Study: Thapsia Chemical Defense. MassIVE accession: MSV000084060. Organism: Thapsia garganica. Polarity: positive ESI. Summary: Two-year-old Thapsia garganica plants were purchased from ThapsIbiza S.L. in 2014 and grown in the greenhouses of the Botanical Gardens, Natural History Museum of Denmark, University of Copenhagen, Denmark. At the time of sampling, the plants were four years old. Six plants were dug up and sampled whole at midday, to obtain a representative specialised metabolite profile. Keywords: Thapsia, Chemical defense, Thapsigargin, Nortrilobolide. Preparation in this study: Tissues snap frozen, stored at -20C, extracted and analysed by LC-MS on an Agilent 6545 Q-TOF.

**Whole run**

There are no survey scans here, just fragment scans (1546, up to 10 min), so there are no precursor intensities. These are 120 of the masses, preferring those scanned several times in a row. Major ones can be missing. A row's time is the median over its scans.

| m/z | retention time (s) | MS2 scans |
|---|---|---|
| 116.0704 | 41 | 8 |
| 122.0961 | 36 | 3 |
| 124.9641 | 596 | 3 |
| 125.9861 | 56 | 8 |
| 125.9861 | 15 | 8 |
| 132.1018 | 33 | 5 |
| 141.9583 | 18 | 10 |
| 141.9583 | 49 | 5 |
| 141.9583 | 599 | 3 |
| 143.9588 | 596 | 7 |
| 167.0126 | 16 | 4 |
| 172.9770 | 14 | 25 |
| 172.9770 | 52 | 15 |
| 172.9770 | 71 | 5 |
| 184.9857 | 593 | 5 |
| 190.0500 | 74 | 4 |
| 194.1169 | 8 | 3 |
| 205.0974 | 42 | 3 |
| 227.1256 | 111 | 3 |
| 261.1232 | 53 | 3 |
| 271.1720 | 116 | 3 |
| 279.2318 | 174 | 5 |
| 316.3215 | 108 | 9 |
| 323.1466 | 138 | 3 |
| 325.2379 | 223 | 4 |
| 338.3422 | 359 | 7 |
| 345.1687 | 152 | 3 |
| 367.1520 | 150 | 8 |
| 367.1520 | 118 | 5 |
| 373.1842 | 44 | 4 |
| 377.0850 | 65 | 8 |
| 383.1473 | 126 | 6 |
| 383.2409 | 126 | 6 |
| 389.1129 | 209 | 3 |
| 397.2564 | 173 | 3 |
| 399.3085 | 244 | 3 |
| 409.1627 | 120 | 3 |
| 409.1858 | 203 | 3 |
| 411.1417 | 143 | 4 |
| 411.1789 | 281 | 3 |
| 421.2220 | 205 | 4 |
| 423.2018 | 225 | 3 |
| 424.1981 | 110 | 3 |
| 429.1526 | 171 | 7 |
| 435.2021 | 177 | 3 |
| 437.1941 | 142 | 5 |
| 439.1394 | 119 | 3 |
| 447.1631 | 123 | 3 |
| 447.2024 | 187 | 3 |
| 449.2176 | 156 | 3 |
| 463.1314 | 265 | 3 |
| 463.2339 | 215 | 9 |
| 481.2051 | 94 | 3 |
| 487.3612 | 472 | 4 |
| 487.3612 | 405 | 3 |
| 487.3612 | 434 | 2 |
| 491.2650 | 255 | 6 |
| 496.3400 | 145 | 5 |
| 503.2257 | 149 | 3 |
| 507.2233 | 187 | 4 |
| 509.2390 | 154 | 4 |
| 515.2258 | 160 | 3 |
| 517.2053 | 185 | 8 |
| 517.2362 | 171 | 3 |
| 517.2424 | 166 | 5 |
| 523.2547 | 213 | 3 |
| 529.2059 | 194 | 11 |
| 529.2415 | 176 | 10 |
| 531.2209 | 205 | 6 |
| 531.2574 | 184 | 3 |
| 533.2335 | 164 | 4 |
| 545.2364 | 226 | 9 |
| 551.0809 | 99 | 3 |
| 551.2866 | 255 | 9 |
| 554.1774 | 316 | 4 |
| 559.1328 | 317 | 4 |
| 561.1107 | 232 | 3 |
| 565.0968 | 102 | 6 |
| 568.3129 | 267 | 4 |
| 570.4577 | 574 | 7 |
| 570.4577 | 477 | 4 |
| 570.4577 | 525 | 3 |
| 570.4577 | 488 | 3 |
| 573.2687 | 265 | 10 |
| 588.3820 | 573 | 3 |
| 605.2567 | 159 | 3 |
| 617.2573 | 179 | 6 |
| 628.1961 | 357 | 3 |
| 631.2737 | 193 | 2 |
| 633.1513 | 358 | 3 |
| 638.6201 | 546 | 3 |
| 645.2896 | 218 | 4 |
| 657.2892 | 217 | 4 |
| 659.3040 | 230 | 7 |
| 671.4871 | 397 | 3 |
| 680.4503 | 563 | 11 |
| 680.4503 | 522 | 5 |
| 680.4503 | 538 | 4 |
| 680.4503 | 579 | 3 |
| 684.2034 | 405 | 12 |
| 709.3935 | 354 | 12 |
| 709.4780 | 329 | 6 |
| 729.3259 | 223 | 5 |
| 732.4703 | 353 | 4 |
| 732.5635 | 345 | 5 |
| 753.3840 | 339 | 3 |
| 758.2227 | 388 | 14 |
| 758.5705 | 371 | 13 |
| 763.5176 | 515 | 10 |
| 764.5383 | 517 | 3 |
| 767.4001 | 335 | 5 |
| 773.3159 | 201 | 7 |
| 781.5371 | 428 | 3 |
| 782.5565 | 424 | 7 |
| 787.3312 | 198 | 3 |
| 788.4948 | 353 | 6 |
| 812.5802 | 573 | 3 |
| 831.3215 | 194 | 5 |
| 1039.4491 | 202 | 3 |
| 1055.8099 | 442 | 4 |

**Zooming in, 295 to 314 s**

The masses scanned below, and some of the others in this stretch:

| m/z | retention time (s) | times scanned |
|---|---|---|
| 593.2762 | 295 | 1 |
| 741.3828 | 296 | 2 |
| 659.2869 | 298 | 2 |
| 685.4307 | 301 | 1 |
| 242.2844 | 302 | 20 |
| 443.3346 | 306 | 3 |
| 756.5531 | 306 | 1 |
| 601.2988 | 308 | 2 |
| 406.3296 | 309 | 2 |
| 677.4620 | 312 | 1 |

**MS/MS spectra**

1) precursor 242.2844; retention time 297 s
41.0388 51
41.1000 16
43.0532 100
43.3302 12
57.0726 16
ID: Ion formula C16H36N+; adduct and structure open. Class: Organonitrogen compounds.
Fragment ions:
m/z 41.0388 C3H5+
m/z 43.0532 C3H7+

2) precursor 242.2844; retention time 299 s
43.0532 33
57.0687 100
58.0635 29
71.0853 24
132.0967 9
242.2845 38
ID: Ion formula C16H36N+; adduct and structure open. Class: Organonitrogen compounds.
Fragment ions:
m/z 43.0532 C3H7+
m/z 57.0687 C4H9+
m/z 71.0853 C5H11+
m/z 242.2845 C16H36N+ precursor

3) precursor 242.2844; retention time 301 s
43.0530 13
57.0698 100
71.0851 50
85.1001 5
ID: Ion formula C16H36N+; adduct and structure open. Class: Organonitrogen compounds.
Fragment ions:
m/z 43.0530 C3H7+
m/z 57.0698 C4H9+
m/z 71.0851 C5H11+
m/z 85.1001 C6H13+

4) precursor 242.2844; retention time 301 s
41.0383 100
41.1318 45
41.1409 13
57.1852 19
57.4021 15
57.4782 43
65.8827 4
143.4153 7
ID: Ion formula C16H36N+; adduct and structure open. This scan alone may not settle the call. Some main peaks are unassigned, so the spectrum may be mixed.

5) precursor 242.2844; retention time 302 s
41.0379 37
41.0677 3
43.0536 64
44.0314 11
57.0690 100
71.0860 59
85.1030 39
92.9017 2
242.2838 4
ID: Ion formula C16H36N+; adduct and structure open. Class: Organonitrogen compounds.
Fragment ions:
m/z 41.0379 C3H5+
m/z 43.0536 C3H7+
m/z 57.0690 C4H9+
m/z 71.0860 C5H11+
m/z 242.2838 C16H36N+ precursor

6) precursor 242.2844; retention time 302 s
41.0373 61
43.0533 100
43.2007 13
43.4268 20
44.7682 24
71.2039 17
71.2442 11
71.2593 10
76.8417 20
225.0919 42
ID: Ion formula C16H36N+; adduct and structure open. Class: Organonitrogen compounds.
Fragment ions:
m/z 41.0373 C3H5+
m/z 43.0533 C3H7+

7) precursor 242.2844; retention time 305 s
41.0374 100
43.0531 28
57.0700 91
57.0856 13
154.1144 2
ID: Ion formula C16H36N+; adduct and structure open. Class: Organonitrogen compounds.
Fragment ions:
m/z 41.0374 C3H5+
m/z 43.0531 C3H7+
m/z 57.0700 C4H9+

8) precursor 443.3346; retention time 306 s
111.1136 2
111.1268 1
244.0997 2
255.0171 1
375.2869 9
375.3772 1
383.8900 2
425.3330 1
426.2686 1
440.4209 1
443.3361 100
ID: Tentative composition C23H48NaO6+. This scan alone may not settle the call.

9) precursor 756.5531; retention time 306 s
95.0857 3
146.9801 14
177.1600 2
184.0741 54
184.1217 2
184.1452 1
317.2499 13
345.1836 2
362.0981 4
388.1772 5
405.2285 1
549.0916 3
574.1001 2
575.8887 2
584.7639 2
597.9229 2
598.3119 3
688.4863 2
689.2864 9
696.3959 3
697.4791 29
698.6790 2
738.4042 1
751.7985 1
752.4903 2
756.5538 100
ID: Ion C42H79NO8P+, likely [M+H]+ of C42H78NO8P; structure open. Class: Glycerophospholipids.
Fragment ions:
m/z 95.0857 C7H11+
m/z 697.4791 C39H70O8P+ loss of C3H9N
m/z 756.5538 C42H79NO8P+ precursor

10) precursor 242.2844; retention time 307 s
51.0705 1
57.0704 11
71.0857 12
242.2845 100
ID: Ion formula C16H36N+; adduct and structure open. Class: Organonitrogen compounds.
Fragment ions:
m/z 57.0704 C4H9+
m/z 71.0857 C5H11+
m/z 242.2845 C16H36N+ precursor

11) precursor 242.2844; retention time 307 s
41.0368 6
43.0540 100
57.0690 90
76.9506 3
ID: Ion formula C16H36N+; adduct and structure open. Class: Organonitrogen compounds.
Fragment ions:
m/z 43.0540 C3H7+
m/z 57.0690 C4H9+

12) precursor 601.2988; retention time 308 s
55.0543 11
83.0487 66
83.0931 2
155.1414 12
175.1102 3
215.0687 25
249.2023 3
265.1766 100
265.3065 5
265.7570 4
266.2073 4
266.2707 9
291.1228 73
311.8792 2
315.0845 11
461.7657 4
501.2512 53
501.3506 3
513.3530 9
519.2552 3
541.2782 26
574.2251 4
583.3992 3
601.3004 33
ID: Ion C31H46NaO10+, likely [M+Na]+ of C31H46O10; structure open.
Possible structures for C31H46O10 [M+Na]+ (probability):
0.22 CC=C(C)C(=O)OC(c1cc(OC)c2c(c1)OCO2)C(C)OC(=O)C(C)(O)C(C)OC(=O)CCCCCCCCC (in silico)
0.78 other
Fragment ions:
m/z 55.0543 C4H7+
m/z 83.0487 C5H7O+
m/z 265.1766 C14H26NaO3+
m/z 291.1228 C16H19O5+
m/z 601.3004 C31H46NaO10+ precursor

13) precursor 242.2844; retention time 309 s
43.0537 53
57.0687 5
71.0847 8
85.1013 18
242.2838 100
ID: Ion formula C16H36N+; adduct and structure open. Class: Organonitrogen compounds.
Fragment ions:
m/z 43.0537 C3H7+
m/z 57.0687 C4H9+
m/z 71.0847 C5H11+
m/z 85.1013 C6H13+
m/z 242.2838 C16H36N+ precursor

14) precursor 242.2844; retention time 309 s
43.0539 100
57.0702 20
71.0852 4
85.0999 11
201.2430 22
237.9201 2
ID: Ion formula C16H36N+; adduct and structure open. Class: Organonitrogen compounds.
Fragment ions:
m/z 43.0539 C3H7+
m/z 57.0702 C4H9+
m/z 71.0852 C5H11+
m/z 85.0999 C6H13+

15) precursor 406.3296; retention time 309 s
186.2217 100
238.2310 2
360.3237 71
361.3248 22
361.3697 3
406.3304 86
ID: Tentative composition C25H44NO3+.
Possible structures for C25H43NO3 [M+H]+ (probability):
0.11 2-(hexadecylamino)-3-(4-hydroxyphenyl)propanoic acid, CCCCCCCCCCCCCCCCNC(Cc1ccc(O)cc1)C(=O)O
0.89 other
Fragment ions:
m/z 186.2217 C12H28N+
m/z 360.3237 C24H42NO+ loss of CH2O2
m/z 406.3304 C25H44NO3+ precursor

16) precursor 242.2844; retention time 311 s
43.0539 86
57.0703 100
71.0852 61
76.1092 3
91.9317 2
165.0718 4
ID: Ion formula C16H36N+; adduct and structure open. Class: Organonitrogen compounds.
Fragment ions:
m/z 43.0539 C3H7+
m/z 57.0703 C4H9+
m/z 71.0852 C5H11+

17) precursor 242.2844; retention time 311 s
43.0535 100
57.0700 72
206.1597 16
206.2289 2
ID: Ion formula C16H36N+; adduct and structure open. Class: Organonitrogen compounds.
Fragment ions:
m/z 43.0535 C3H7+
m/z 57.0700 C4H9+

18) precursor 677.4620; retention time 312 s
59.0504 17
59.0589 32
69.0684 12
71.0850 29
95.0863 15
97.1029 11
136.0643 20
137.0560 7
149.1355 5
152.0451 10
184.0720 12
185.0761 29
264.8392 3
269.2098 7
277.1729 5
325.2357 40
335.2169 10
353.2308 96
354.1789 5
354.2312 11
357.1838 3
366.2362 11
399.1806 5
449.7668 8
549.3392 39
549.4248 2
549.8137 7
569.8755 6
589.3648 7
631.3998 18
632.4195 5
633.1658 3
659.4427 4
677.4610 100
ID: Low-mass fragments fit 95.0863 C7H11+, 71.0850 C5H11+. No confident formula. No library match.

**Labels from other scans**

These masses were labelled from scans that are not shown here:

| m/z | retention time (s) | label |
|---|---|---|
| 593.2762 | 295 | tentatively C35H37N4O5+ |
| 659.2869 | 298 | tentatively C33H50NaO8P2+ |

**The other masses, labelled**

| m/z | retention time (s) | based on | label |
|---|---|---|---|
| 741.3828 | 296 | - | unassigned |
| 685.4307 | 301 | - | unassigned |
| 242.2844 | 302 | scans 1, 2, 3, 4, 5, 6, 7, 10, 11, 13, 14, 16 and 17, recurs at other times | C16H36N+ (perhaps background, or a peak's tail) |
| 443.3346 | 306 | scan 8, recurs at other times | tentatively C23H48NaO6+ (perhaps background, or a peak's tail) |
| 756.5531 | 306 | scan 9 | probably C42H78NO8P [M+H]+ |
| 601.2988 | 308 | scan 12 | probably C31H46O10 [M+Na]+ |
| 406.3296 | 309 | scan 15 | tentatively C25H44NO3+ |
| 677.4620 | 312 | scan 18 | unassigned |